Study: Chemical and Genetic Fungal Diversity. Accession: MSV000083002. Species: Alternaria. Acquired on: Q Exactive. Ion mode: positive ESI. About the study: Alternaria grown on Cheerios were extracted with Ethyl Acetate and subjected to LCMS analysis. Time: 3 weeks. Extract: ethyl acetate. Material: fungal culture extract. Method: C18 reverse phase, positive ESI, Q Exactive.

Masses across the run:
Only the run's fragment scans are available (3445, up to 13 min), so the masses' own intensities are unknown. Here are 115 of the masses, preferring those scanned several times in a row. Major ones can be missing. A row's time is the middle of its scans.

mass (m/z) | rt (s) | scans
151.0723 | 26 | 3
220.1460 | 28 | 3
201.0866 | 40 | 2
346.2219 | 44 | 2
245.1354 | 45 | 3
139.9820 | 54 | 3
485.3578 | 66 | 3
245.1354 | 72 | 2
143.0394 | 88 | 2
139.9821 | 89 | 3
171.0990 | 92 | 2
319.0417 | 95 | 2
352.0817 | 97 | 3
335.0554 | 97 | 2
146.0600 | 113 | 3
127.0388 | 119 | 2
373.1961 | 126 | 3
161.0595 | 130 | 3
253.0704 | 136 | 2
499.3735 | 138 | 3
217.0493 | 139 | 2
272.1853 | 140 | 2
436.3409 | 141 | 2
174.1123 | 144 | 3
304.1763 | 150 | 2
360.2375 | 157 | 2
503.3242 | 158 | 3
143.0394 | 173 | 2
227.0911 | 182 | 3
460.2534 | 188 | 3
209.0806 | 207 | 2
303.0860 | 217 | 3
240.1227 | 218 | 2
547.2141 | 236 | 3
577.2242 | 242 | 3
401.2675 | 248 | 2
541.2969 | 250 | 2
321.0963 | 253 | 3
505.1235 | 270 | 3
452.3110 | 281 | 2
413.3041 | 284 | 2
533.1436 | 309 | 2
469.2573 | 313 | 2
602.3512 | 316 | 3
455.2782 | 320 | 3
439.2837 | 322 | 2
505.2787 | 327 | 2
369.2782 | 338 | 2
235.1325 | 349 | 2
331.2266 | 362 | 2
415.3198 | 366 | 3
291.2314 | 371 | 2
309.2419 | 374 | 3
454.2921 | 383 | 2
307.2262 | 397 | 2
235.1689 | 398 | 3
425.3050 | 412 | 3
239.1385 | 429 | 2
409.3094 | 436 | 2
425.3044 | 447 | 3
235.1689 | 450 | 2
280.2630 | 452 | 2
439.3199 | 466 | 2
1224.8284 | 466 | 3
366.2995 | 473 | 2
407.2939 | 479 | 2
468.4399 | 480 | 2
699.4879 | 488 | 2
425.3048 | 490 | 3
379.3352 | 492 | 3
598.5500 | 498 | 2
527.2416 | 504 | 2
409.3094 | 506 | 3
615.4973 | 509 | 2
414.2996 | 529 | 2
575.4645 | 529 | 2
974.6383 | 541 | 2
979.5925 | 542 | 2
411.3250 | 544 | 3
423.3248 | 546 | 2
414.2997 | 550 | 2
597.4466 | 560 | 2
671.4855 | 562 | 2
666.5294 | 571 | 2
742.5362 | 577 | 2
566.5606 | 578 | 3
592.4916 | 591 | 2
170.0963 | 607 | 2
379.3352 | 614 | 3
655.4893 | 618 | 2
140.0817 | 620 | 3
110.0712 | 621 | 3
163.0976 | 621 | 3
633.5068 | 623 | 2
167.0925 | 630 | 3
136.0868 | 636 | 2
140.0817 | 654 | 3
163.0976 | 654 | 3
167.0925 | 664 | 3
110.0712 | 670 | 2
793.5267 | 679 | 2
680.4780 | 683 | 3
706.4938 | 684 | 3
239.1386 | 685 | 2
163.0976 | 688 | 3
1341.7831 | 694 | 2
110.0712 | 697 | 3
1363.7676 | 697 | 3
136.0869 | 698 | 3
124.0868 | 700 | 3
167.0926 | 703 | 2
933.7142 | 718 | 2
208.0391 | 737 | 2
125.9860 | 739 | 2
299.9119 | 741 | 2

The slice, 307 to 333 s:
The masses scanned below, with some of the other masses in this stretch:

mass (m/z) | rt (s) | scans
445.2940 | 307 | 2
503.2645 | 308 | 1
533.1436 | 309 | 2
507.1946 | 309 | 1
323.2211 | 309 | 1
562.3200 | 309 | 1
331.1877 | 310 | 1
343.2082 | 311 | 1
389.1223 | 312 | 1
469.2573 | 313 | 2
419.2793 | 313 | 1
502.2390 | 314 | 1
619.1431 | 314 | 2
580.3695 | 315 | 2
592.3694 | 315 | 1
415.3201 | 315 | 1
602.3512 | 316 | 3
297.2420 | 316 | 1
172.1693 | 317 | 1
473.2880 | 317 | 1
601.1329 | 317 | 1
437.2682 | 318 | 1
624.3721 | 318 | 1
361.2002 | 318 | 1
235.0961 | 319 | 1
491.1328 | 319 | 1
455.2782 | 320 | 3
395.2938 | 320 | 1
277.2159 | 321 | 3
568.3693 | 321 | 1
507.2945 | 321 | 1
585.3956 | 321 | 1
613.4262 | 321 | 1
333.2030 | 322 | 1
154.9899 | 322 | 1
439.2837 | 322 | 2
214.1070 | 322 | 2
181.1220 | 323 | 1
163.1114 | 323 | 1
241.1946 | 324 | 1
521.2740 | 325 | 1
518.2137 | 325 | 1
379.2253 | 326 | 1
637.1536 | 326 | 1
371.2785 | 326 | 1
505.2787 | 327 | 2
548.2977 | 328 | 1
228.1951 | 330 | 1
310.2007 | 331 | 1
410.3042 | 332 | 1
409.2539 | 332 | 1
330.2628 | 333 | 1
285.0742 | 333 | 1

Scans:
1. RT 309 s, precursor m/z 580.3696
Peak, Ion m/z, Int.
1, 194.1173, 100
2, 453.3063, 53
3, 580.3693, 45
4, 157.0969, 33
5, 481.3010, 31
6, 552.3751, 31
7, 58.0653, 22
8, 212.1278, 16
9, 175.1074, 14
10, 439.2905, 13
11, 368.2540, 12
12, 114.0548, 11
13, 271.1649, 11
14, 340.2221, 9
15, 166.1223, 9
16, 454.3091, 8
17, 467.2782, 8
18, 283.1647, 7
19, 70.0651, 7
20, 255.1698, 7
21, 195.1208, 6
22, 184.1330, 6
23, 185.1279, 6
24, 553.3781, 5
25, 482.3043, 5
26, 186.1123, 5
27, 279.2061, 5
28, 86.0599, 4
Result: [M+H]+, C29H49N5O7, CCC(C)C1NC(=O)C2CCCN2C(=O)C(CC(C)C)OC(=O)CCNC(=O)C(C)N(C)C(=O)C(C(C)C)NC1=O, 3-L-Valinedestruxin B [level 2] A positional isomer or stereoisomer could give the same spectrum.
Assigned peaks: 580.3693: C29H50N5O7+ precursor; 552.3751: C28H50N5O6+ loss of CO; 481.3010: C24H41N4O6+ loss of C5H9NO; 453.3063: C23H41N4O5+; 368.2540: C19H34N3O4+; 340.2221: C17H30N3O4+; 283.1647: C14H23N2O4+; 279.2061: C16H27N2O2+; 271.1649: C13H23N2O4+; 255.1698: C13H23N2O3+; 212.1278: C11H18NO3+; 194.1173: C11H16NO2+; 185.1279: C9H17N2O2+; 175.1074: C7H15N2O3+; 157.0969: C7H13N2O2+; 114.0548: C5H8NO2+; 86.0599: C4H8NO+; 70.0651: C4H8N+; 58.0653: C3H8N+

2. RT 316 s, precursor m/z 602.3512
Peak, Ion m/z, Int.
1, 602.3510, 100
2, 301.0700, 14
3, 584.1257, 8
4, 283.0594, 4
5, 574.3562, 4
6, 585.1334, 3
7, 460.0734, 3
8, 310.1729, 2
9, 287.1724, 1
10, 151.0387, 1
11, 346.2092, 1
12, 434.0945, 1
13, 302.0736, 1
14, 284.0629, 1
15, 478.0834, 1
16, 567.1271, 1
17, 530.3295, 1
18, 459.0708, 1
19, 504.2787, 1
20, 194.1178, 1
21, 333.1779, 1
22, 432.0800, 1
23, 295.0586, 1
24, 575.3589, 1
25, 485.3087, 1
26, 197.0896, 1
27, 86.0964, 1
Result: Elutes with scan 1, and together they fit one molecule, C29H49N5O7, as [M+H]+ there and [M+Na]+ here. From this scan alone: [M+Na]+ of C29H49N5O7; a weak lead is destruxin B2, CC(C)CC1OC(=O)CCNC(=O)C(C)N(C)C(=O)C(C(C)C)N(C)C(=O)C(C(C)C)NC(=O)C2CCCN2C1=O or something close to it. (p = 0.64).
Possible structures for C29H49N5O7 [M+Na]+ (probability): destruxin B2, CC(C)CC1OC(=O)CCNC(=O)C(C)N(C)C(=O)C(C(C)C)N(C)C(=O)C(C(C)C)NC(=O)C2CCCN2C1=O (0.21); 3-Valinedestruxin B, CCC(C)C1NC(=O)C2CCCN2C(=O)C(CC(C)C)OC(=O)CCNC(=O)C(C)N(C)C(=O)C(C(C)C)NC1=O (0.09); CCC(C)C1NC(=O)C2CCCN2C(=O)C(C(C)C)OC(=O)CCNC(=O)C(C)N(C)C(=O)C(C(C)C)N(C)C1=O (0.05); CCCC1OC(=O)CCNC(=O)C(C)N(C)C(=O)C(C(C)C)N(C)C(=O)C(C(C)C)NC(=O)C2C(C)CCN2C1=O (in silico) (0.03); not listed (0.62)
Assigned peaks: 602.3510: C29H49N5NaO7+ precursor; 574.3562: C28H49N5NaO6+ loss of CO; 530.3295: C26H45N5NaO5+ loss of C3H4O2; 504.2787: C23H39N5NaO6+ loss of C6H10O; 485.3087: C25H42N4NaO4+; 333.1779: C16H26N2NaO4+; 310.1729: C13H25N3NaO4+; 287.1724: C15H24N2NaO2+; 197.0896: C7H14N2NaO3+; 194.1178: C11H16NO2+; 151.0387: C8H7O3+

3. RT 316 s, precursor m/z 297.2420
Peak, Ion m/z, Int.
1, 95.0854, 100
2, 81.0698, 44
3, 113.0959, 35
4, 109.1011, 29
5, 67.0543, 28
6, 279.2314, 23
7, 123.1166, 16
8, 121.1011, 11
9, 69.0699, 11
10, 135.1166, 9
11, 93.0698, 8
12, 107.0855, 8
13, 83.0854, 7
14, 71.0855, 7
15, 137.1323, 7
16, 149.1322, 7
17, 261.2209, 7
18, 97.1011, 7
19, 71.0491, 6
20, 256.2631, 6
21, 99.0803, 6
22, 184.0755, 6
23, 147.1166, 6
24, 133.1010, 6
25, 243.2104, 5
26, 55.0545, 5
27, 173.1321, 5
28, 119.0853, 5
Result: Ion formula C18H33O3+; adduct and structure open. (p = 1.00).
Assigned peaks: 279.2314: C18H31O2+ loss of H2O; 261.2209: C18H29O+ loss of 2 H2O; 243.2104: C18H27+ loss of 3 H2O; 149.1322: C11H17+; 147.1166: C11H15+; 137.1323: C10H17+; 135.1166: C10H15+; 133.1010: C10H13+; 123.1166: C9H15+; 119.0853: C9H11+; 113.0959: C7H13O+; 109.1011: C8H13+; 107.0855: C8H11+; 99.0803: C6H11O+; 97.1011: C7H13+; 95.0854: C7H11+; 93.0698: C7H9+; 83.0854: C6H11+; 81.0698: C6H9+; 71.0855: C5H11+; 71.0491: C4H7O+; 69.0699: C5H9+; 67.0543: C5H7+; 55.0545: C4H7+

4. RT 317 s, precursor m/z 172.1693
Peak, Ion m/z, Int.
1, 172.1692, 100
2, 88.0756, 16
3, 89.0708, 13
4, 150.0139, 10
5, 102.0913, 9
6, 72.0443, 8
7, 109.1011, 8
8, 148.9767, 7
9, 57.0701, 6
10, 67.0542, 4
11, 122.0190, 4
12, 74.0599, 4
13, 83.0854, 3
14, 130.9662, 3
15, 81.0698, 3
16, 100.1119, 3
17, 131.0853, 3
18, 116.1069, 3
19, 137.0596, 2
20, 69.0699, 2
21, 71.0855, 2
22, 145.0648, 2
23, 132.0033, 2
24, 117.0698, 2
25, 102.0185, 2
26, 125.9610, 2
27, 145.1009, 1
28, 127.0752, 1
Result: Likely formula C10H21NO ([M+H]+, ion C10H22NO+). (p = 0.98).
Assigned peaks: 172.1692: C10H22NO+ precursor; 116.1069: C6H14NO+ loss of C4H8; 109.1011: C8H13+; 102.0913: C5H12NO+ loss of C5H10; 100.1119: C6H14N+ loss of C4H8O; 88.0756: C4H10NO+ loss of C6H12; 83.0854: C6H11+ loss of C4H11NO; 81.0698: C6H9+; 74.0599: C3H8NO+ loss of C7H14; 72.0443: C3H6NO+; 71.0855: C5H11+; 69.0699: C5H9+; 67.0542: C5H7+; 57.0701: C4H9+

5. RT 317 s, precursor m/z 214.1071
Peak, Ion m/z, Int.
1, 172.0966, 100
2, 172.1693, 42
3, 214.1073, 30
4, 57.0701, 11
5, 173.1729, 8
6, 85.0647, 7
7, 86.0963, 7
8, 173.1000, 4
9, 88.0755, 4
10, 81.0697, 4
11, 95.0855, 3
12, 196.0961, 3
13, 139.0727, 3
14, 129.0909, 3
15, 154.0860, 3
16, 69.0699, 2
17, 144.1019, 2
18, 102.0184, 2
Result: Likely formula C10H15NO4 ([M+H]+, ion C10H16NO4+). (p = 0.88).
Assigned peaks: 214.1073: C10H16NO4+ precursor; 172.0966: C8H14NO3+ loss of C2H2O; 88.0755: C4H10NO+; 86.0963: C5H12N+; 85.0647: C5H9O+; 57.0701: C4H9+

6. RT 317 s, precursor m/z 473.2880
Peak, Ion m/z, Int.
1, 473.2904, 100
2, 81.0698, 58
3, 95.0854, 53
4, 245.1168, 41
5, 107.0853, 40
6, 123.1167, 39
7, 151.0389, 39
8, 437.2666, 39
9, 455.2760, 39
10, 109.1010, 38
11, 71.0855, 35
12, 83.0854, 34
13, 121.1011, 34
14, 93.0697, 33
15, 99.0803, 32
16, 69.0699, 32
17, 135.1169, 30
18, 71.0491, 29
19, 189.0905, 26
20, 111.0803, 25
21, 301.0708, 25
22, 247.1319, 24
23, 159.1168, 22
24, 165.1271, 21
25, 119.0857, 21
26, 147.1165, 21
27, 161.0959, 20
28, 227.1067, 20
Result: Best ion formula, uncertain: C28H41O6+. (p = 0.78).
Assigned peaks: 473.2904: C28H41O6+ precursor; 437.2666: C28H37O4+ loss of 2 H2O; 247.1319: C15H19O3+; 245.1168: C15H17O3+; 227.1067: C15H15O2+; 189.0905: C12H13O2+; 165.1271: C11H17O+; 161.0959: C11H13O+; 159.1168: C12H15+; 151.0389: C8H7O3+; 147.1165: C11H15+; 135.1169: C10H15+; 123.1167: C9H15+; 119.0857: C9H11+; 111.0803: C7H11O+; 109.1010: C8H13+; 107.0853: C8H11+; 99.0803: C6H11O+; 95.0854: C7H11+; 93.0697: C7H9+; 83.0854: C6H11+; 81.0698: C6H9+; 71.0855: C5H11+; 71.0491: C4H7O+; 69.0699: C5H9+

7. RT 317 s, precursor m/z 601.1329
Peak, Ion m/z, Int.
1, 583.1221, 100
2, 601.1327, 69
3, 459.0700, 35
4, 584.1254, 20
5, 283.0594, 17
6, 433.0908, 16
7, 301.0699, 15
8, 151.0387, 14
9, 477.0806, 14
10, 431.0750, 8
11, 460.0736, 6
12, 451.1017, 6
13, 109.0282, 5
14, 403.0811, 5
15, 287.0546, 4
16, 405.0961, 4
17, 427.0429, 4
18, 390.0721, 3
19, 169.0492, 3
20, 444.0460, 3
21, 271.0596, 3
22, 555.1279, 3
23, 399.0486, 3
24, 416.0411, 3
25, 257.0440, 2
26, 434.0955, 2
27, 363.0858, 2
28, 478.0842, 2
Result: Ion formula C32H25O12+; adduct and structure open. (p = 0.99).
Assigned peaks: 601.1327: C32H25O12+ precursor; 583.1221: C32H23O11+ loss of H2O; 477.0806: C25H17O10+; 459.0700: C25H15O9+; 451.1017: C24H19O9+; 433.0908: C24H17O8+; 431.0750: C24H15O8+; 403.0811: C23H15O7+; 301.0699: C16H13O6+; 283.0594: C16H11O5+; 151.0387: C8H7O3+; 109.0282: C6H5O2+

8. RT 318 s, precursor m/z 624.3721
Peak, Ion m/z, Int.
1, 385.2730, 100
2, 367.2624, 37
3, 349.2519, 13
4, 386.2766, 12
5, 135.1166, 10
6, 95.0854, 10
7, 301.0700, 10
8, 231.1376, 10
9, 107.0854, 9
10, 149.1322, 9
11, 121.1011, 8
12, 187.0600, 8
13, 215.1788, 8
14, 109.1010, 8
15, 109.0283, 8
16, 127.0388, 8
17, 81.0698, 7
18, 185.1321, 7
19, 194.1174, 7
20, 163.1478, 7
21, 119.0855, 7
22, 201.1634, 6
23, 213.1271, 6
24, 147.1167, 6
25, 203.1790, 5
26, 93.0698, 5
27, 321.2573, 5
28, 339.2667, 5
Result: Small ions: 163.1478 C12H19+, 149.1322 C11H17+, 147.1167 C11H15+, 135.1166 C10H15+, 127.0388 C6H7O3+, 119.0855 C9H11+, 109.1010 C8H13+, 109.0283 C6H5O2+, 107.0854 C8H11+, 95.0854 C7H11+, 93.0698 C7H9+, 81.0698 C6H9+. Candidate ion formulas, none certain: C33H54NO10+, score 0.38.

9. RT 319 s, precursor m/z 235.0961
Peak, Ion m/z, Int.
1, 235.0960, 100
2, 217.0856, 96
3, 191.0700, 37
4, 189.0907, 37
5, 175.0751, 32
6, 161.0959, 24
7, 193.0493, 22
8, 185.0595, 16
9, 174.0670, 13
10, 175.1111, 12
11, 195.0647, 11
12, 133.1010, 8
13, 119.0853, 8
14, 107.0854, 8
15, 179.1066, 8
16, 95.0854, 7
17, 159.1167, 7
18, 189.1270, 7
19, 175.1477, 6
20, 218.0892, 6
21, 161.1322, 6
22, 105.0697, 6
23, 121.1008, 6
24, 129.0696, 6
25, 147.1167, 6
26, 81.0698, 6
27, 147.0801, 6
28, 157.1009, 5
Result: Likely formula C13H14O4 ([M+H]+, ion C13H15O4+). (p = 0.82).
Assigned peaks: 235.0960: C13H15O4+ precursor; 217.0856: C13H13O3+ loss of H2O; 195.0647: C10H11O4+ loss of C3H4; 193.0493: C10H9O4+ loss of C3H6; 191.0700: C11H11O3+ loss of C2H4O; 189.0907: C12H13O2+ loss of CH2O2; 185.0595: C12H9O2+; 179.1066: C11H15O2+ loss of C2O2; 175.0751: C11H11O2+ loss of C2H4O2; 174.0670: C11H10O2+•; 161.0959: C11H13O+ loss of C2H2O3; 157.1009: C12H13+ loss of CH2O4; 147.1167: C11H15+ loss of C2O4; 147.0801: C10H11O+ loss of C3H4O3; 133.1010: C10H13+; 129.0696: C10H9+; 119.0853: C9H11+; 107.0854: C8H11+; 105.0697: C8H9+; 95.0854: C7H11+; 81.0698: C6H9+

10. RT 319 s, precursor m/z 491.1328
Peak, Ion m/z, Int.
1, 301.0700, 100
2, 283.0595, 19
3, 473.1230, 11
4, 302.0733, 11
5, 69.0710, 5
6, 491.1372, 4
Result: Best ion formula, uncertain: C27H23O9+. (p = 0.54).
Assigned peaks: 491.1372: C27H23O9+ precursor; 473.1230: C27H21O8+ loss of H2O; 301.0700: C16H13O6+; 283.0595: C16H11O5+

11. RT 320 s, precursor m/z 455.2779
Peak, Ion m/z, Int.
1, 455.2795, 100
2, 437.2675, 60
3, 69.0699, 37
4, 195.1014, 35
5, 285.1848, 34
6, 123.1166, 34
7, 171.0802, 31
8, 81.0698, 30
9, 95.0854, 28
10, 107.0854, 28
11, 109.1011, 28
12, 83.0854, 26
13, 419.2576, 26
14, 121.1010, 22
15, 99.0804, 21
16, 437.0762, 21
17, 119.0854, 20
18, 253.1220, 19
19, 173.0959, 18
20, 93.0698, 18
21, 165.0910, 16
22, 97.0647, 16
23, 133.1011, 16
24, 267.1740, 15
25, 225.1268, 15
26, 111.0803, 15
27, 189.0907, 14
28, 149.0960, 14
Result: Ion formula C28H39O5+; adduct and structure open. A better scan would help confirm this. (p = 0.95).
Assigned peaks: 455.2795: C28H39O5+ precursor; 437.2675: C28H37O4+ loss of H2O; 419.2576: C28H35O3+ loss of 2 H2O; 285.1848: C19H25O2+; 267.1740: C19H23O+; 253.1220: C17H17O2+; 225.1268: C16H17O+; 195.1014: C11H15O3+; 189.0907: C12H13O2+; 173.0959: C12H13O+; 171.0802: C12H11O+; 165.0910: C10H13O2+; 149.0960: C10H13O+; 133.1011: C10H13+; 123.1166: C9H15+; 119.0854: C9H11+; 111.0803: C7H11O+; 109.1011: C8H13+; 107.0854: C8H11+; 99.0804: C6H11O+; 97.0647: C6H9O+; 95.0854: C7H11+; 93.0698: C7H9+; 83.0854: C6H11+; 81.0698: C6H9+; 69.0699: C5H9+

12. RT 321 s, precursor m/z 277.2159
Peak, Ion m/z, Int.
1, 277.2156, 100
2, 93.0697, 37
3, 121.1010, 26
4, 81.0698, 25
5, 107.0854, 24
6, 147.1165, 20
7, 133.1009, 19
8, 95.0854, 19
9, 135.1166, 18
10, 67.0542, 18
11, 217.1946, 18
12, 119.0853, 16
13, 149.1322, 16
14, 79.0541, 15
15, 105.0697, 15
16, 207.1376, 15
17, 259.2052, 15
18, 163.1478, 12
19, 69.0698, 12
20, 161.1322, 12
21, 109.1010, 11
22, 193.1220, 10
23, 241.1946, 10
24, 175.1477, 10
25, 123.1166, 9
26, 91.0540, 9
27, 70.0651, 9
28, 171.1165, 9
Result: Mass differences fit H2O to 259.2052, 2 H2O to 241.1946, C2H4O2 to 217.1946. Small ions: 163.1478 C12H19+, 161.1322 C12H17+, 149.1322 C11H17+, 147.1165 C11H15+, 135.1166 C10H15+, 133.1009 C10H13+, 123.1166 C9H15+, 119.0853 C9H11+, 109.1010 C8H13+, 107.0854 C8H11+, 105.0697 C8H9+, 95.0854 C7H11+, 93.0697 C7H9+, 91.0540 C7H7+, 81.0698 C6H9+, 79.0541 C6H7+, 70.0651 C4H8N+, 69.0698 C5H9+, 67.0542 C5H7+. Possible markers: 91.0540 (benzyl or tropylium), 70.0651 (proline immonium).

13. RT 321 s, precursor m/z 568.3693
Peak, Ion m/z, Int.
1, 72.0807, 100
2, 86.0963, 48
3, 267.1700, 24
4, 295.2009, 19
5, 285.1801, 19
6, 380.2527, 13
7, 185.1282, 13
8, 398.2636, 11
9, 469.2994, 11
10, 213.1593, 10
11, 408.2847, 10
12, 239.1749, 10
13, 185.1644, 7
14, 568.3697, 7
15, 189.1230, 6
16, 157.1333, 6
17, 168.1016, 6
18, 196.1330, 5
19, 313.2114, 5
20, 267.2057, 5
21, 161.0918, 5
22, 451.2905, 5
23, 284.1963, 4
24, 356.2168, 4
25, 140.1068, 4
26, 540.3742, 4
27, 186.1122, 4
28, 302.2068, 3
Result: [M+H]+ of C28H49N5O7; a weak lead is CCCCC1CC(=O)NCC(=O)NC(C(C)C)C(=O)NC(CC(C)C)C(=O)NC(C)C(=O)NC(C(C)C)C(=O)O1 or something close to it. (p = 0.51).
Assigned peaks: 568.3697: C28H50N5O7+ precursor; 451.2905: C23H39N4O5+; 408.2847: C22H38N3O4+; 398.2636: C20H36N3O5+; 380.2527: C20H34N3O4+; 313.2114: C16H29N2O4+; 295.2009: C16H27N2O3+; 285.1801: C14H25N2O4+; 284.1963: C14H26N3O3+; 267.2057: C15H27N2O2+; 267.1700: C14H23N2O3+; 239.1749: C13H23N2O2+; 213.1593: C11H21N2O2+; 196.1330: C11H18NO2+; 189.1230: C8H17N2O3+; 185.1644: C10H21N2O+; 185.1282: C9H17N2O2+; 168.1016: C9H14NO2+; 161.0918: C6H13N2O3+; 157.1333: C8H17N2O+; 86.0963: C5H12N+; 72.0807: C4H10N+

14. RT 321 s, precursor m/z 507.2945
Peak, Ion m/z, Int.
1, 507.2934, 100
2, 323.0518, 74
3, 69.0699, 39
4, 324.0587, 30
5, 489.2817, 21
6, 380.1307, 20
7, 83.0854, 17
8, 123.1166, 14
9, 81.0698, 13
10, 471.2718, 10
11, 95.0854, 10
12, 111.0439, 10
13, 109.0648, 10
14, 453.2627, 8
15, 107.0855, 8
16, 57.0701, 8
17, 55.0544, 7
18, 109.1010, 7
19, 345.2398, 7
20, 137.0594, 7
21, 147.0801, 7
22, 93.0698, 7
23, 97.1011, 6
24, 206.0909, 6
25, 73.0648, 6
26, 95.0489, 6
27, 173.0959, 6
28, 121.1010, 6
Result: Ion formula C28H43O8+; adduct and structure open. (p = 0.99).
Assigned peaks: 507.2934: C28H43O8+ precursor; 471.2718: C28H39O6+ loss of 2 H2O; 453.2627: C28H37O5+ loss of 3 H2O; 173.0959: C12H13O+; 147.0801: C10H11O+; 137.0594: C8H9O2+; 123.1166: C9H15+; 111.0439: C6H7O2+; 109.1010: C8H13+; 109.0648: C7H9O+; 107.0855: C8H11+; 97.1011: C7H13+; 95.0854: C7H11+; 95.0489: C6H7O+; 93.0698: C7H9+; 83.0854: C6H11+; 81.0698: C6H9+; 73.0648: C4H9O+; 69.0699: C5H9+; 57.0701: C4H9+; 55.0544: C4H7+

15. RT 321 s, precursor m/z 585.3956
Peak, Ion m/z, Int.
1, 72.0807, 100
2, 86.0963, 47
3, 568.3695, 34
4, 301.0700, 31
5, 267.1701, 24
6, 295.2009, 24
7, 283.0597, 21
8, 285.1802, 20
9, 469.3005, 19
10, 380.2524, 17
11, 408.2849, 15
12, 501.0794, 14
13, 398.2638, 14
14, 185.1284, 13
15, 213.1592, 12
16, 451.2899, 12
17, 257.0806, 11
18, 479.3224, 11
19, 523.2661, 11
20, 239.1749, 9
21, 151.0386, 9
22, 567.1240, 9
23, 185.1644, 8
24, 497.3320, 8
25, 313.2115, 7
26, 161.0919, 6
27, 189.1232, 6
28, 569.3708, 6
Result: Comes out with scan 13, and the two masses fit one molecule, C28H49N5O7, as [M+H]+ there and [M+NH4]+ here. [M+NH4]+ of C28H49N5O7; a weak lead is CCCCC1CC(=O)NCC(=O)NC(C(C)C)C(=O)NC(CC(C)C)C(=O)NC(C)C(=O)NC(C(C)C)C(=O)O1 or something close to it. (p = 0.51).
Assigned peaks: 568.3695: C28H50N5O7+ loss of NH3; 497.3320: C25H45N4O6+ loss of C3H8N2O; 479.3224: C25H43N4O5+; 469.3005: C23H41N4O6+; 451.2899: C23H39N4O5+; 408.2849: C22H38N3O4+; 398.2638: C20H36N3O5+; 313.2115: C16H29N2O4+; 301.0700: C16H13O6+; 295.2009: C16H27N2O3+; 285.1802: C14H25N2O4+; 283.0597: C16H11O5+; 267.1701: C14H23N2O3+; 257.0806: C15H13O4+; 239.1749: C13H23N2O2+; 213.1592: C11H21N2O2+; 189.1232: C8H17N2O3+; 185.1644: C10H21N2O+; 185.1284: C9H17N2O2+; 161.0919: C6H13N2O3+; 151.0386: C8H7O3+; 86.0963: C5H12N+; 72.0807: C4H10N+

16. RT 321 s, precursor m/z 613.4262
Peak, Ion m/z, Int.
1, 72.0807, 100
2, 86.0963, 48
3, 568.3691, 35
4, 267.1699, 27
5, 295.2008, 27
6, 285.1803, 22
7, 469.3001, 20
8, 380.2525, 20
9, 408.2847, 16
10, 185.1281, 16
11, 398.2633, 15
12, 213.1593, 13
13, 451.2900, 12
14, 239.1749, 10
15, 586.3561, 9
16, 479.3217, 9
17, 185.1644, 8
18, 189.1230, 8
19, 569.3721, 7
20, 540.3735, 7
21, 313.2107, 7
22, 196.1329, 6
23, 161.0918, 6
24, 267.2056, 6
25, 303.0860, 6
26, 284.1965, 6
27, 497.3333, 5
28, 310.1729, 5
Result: [M+NH4]+ of C30H53N5O7; a weak lead is Isariin B, CCCCCCC1CC(=O)NCC(=O)NC(C(C)C)C(=O)NC(CC(C)C)C(=O)NC(C)C(=O)NC(C(C)C)C(=O)O1 or something close to it. (p = 0.51).
Possible structures for C30H53N5O7 [M+NH4]+ (probability): Isariin B, CCCCCCC1CC(=O)NCC(=O)NC(C(C)C)C(=O)NC(CC(C)C)C(=O)NC(C)C(=O)NC(C(C)C)C(=O)O1 (0.09); CCCCC(C)C1CC(=O)NCC(=O)NC(C(C)C)C(=O)NC(CC(C)C)C(=O)NC(C)C(=O)NC(C(C)C)C(=O)O1 (0.04); not listed (0.87)
Assigned peaks: 568.3691: C28H50N5O7+ loss of C2H7N; 540.3735: C27H50N5O6+ loss of C3H7NO; 497.3333: C25H45N4O6+; 479.3217: C25H43N4O5+; 469.3001: C23H41N4O6+; 451.2900: C23H39N4O5+; 408.2847: C22H38N3O4+; 303.0860: C16H15O6+; 295.2008: C16H27N2O3+; 285.1803: C14H25N2O4+; 284.1965: C14H26N3O3+; 267.2056: C15H27N2O2+; 267.1699: C14H23N2O3+; 239.1749: C13H23N2O2+; 213.1593: C11H21N2O2+; 196.1329: C11H18NO2+; 189.1230: C8H17N2O3+; 185.1644: C10H21N2O+; 185.1281: C9H17N2O2+; 161.0918: C6H13N2O3+; 86.0963: C5H12N+; 72.0807: C4H10N+

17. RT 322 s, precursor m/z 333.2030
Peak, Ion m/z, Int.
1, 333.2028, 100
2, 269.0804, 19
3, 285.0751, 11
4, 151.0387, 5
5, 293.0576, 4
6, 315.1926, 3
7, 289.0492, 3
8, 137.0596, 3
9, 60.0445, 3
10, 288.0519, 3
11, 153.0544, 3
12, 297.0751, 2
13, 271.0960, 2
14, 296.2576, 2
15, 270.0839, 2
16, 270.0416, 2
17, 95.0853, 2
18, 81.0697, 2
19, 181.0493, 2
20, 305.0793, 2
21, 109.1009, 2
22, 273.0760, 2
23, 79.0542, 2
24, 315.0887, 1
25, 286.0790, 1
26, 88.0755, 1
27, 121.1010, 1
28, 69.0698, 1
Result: Best ion formula, uncertain: C18H30NaO4+. A better scan would help confirm this.

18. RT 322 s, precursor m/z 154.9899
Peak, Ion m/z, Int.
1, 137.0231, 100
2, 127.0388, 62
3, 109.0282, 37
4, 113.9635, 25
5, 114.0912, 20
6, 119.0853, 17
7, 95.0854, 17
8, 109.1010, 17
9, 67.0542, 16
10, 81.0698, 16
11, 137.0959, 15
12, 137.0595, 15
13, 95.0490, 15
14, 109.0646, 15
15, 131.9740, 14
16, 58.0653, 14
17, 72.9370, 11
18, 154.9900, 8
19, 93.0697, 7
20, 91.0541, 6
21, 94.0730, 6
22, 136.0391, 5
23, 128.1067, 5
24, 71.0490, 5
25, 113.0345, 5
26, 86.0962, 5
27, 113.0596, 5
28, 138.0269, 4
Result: Probably not a sample metabolite as such: iron adduct ion, FeC4H7N2O+. A better scan would help confirm this. (p = 0.91)

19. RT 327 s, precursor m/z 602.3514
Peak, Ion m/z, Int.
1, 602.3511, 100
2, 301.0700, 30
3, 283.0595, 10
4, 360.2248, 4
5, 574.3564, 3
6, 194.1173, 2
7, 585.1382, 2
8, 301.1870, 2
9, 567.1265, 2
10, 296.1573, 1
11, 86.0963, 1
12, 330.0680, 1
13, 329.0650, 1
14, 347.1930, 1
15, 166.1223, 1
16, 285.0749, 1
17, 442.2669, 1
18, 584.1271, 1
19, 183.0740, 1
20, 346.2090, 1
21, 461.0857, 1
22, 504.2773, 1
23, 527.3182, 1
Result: This mass peaks at the same time as that of scan 1, and the two masses fit one molecule, C29H49N5O7, as [M+H]+ there and [M+Na]+ here. The ion is then C29H49N5NaO7+.
Assigned peaks: 602.3511: C29H49N5NaO7+ precursor; 574.3564: C28H49N5NaO6+ loss of CO; 330.0680: C13H13N3NaO6+; 301.1870: C13H25N4O4+; 296.1573: C12H23N3NaO4+; 194.1173: C11H16NO2+; 86.0963: C5H12N+

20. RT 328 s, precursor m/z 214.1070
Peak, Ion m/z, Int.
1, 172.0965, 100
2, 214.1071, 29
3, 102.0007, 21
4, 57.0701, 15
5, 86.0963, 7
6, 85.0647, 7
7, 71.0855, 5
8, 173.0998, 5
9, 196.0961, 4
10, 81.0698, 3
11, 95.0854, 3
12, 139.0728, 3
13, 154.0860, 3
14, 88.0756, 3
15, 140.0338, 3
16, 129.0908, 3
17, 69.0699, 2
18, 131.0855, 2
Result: Ion formula C10H16NO4+; adduct and structure open. (p = 1.00).
Assigned peaks: 214.1071: C10H16NO4+ precursor; 172.0965: C8H14NO3+ loss of C2H2O; 86.0963: C5H12N+; 85.0647: C5H9O+; 71.0855: C5H11+; 57.0701: C4H9+

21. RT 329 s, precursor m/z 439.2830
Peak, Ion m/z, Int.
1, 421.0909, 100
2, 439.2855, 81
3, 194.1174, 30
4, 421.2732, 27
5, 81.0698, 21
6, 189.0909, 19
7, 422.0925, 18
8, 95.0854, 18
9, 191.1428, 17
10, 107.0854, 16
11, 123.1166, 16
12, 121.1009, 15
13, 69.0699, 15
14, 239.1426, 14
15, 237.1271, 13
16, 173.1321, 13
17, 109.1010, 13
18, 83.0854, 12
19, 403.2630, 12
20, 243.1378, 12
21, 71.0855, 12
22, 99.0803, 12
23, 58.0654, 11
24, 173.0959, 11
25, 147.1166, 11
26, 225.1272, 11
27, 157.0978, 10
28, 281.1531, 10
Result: Ion formula C28H39O4+; adduct and structure open. A better scan would help confirm this. (p = 0.96).
Assigned peaks: 439.2855: C28H39O4+ precursor; 421.2732: C28H37O3+ loss of H2O; 403.2630: C28H35O2+ loss of 2 H2O; 281.1531: C19H21O2+; 243.1378: C16H19O2+; 239.1426: C17H19O+; 237.1271: C17H17O+; 225.1272: C16H17O+; 191.1428: C13H19O+; 189.0909: C12H13O2+; 173.1321: C13H17+; 173.0959: C12H13O+; 147.1166: C11H15+; 123.1166: C9H15+; 109.1010: C8H13+; 107.0854: C8H11+; 99.0803: C6H11O+; 95.0854: C7H11+; 83.0854: C6H11+; 81.0698: C6H9+; 71.0855: C5H11+; 69.0699: C5H9+

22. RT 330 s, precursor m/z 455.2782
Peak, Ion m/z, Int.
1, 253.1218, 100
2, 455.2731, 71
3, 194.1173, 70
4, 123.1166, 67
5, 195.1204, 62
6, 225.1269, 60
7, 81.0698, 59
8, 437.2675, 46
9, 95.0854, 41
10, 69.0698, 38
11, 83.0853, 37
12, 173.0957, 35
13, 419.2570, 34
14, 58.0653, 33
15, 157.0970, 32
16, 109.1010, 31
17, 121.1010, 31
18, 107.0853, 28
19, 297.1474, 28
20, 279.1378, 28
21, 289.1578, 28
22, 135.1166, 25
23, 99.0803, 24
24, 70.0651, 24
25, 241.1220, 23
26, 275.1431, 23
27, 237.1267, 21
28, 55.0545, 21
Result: Mass differences fit H2O to 437.2675, 2 H2O to 419.2570. Small ions: 157.0970 C7H13N2O2+, 135.1166 C10H15+, 123.1166 C9H15+, 109.1010 C8H13+, 107.0853 C8H11+, 99.0803 C6H11O+, 95.0854 C7H11+, 83.0853 C6H11+, 81.0698 C6H9+, 70.0651 C4H8N+, 69.0698 C5H9+, 58.0653 C3H8N+, 55.0545 C4H7+. Possible markers: 70.0651 (proline immonium).

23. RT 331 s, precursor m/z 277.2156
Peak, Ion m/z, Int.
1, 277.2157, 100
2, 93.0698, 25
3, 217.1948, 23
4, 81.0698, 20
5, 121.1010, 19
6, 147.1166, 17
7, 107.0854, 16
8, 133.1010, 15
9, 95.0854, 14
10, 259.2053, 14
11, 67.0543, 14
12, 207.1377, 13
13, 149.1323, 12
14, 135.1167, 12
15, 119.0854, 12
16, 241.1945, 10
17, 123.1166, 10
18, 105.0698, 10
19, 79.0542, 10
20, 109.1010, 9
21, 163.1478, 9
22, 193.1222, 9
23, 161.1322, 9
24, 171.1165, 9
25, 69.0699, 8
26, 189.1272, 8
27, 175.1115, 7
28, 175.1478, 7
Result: Ion formula C18H29O2+; adduct and structure open. (p = 1.00). Likely class: Fatty Acyls.
Assigned peaks: 277.2157: C18H29O2+ precursor; 259.2053: C18H27O+ loss of H2O; 241.1945: C18H25+ loss of 2 H2O; 217.1948: C16H25+ loss of C2H4O2; 207.1377: C13H19O2+ loss of C5H10; 193.1222: C12H17O2+ loss of C6H12; 189.1272: C13H17O+ loss of C5H12O; 175.1478: C13H19+; 175.1115: C12H15O+; 163.1478: C12H19+; 161.1322: C12H17+; 149.1323: C11H17+; 147.1166: C11H15+; 135.1167: C10H15+; 133.1010: C10H13+; 123.1166: C9H15+; 119.0854: C9H11+; 109.1010: C8H13+; 107.0854: C8H11+; 105.0698: C8H9+; 95.0854: C7H11+; 93.0698: C7H9+; 81.0698: C6H9+; 79.0542: C6H7+; 69.0699: C5H9+; 67.0543: C5H7+

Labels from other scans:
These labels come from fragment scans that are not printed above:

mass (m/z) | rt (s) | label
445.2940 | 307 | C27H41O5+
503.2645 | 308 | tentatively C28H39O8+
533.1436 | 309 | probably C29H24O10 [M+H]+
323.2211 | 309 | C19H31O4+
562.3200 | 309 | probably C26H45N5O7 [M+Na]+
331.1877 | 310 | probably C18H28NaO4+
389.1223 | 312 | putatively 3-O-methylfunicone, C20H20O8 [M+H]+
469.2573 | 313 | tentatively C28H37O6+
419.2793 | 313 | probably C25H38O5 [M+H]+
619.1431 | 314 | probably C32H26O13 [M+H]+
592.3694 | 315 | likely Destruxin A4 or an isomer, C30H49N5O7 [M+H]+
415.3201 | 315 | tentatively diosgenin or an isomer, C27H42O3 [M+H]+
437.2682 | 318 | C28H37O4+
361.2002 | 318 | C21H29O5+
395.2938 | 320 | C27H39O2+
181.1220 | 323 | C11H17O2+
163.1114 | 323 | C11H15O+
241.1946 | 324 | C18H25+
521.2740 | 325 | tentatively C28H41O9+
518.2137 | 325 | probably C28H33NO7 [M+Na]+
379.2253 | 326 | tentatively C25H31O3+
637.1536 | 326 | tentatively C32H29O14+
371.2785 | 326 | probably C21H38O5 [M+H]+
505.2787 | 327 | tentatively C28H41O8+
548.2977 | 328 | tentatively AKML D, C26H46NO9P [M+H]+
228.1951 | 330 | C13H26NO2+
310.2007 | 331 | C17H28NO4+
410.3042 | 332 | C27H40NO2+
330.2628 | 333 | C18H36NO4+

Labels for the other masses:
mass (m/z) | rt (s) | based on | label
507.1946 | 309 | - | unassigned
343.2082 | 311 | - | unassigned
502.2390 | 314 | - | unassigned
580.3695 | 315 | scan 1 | putatively 3-L-Valinedestruxin B or an isomer, C29H49N5O7 [M+H]+
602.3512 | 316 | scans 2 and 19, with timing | tentatively destruxin B2 or an isomer, C29H49N5O7 [M+Na]+, though it may just be [M+Na]+ of the molecule that gives 580.3695 (putatively 3-L-Valinedestruxin B or an isomer)
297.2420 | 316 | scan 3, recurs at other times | C18H33O3+ (perhaps background, or a peak's tail)
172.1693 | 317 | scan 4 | probably C10H21NO [M+H]+
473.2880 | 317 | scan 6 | tentatively C28H41O6+
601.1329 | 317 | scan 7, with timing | probably [M+H-H2O]+ of the molecule that gives 619.1431 (C32H26O13)
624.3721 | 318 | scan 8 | unassigned
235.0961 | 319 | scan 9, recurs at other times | probably C13H14O4 [M+H]+ (perhaps background, or a peak's tail)
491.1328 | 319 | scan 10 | tentatively C27H23O9+
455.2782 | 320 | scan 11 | probably C28H39O5+
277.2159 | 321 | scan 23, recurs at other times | C18H29O2+ (perhaps background, or a peak's tail)
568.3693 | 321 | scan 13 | tentatively CCCCC1CC(=O)NCC(=O)NC(C(C)C)C(=O)NC(CC(C)C)C(=O)NC(C)C(=O)NC(C(C)C)C(=O)O1 or an isomer, C28H49N5O7 [M+H]+
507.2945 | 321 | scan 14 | C28H43O8+
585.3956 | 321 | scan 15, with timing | probably [M+NH4]+ of the molecule that gives 568.3693 (C28H49N5O7)
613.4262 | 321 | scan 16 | tentatively Isariin B or an isomer, C30H53N5O7 [M+NH4]+
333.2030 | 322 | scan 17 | tentatively C18H30NaO4+
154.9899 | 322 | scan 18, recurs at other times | probably an iron adduct ion (perhaps background, or a peak's tail)
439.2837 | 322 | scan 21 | probably C28H39O4+
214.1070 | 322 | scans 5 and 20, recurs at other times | probably C10H15NO4 [M+H]+ (perhaps background, or a peak's tail)
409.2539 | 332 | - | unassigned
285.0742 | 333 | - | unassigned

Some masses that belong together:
- At 314 s, 2 masses probably come from one molecule, C32H26O13: 619.1431 [M+H]+ and 601.1329 [M+H-H2O]+.
- At 321 s, 2 masses probably come from one molecule, tentatively CCCCC1CC(=O)NCC(=O)NC(C(C)C)C(=O)NC(CC(C)C)C(=O)NC(C)C(=O)NC(C(C)C)C(=O)O1 or an isomer (C28H49N5O7): 568.3693 [M+H]+ and 585.3956 [M+NH4]+.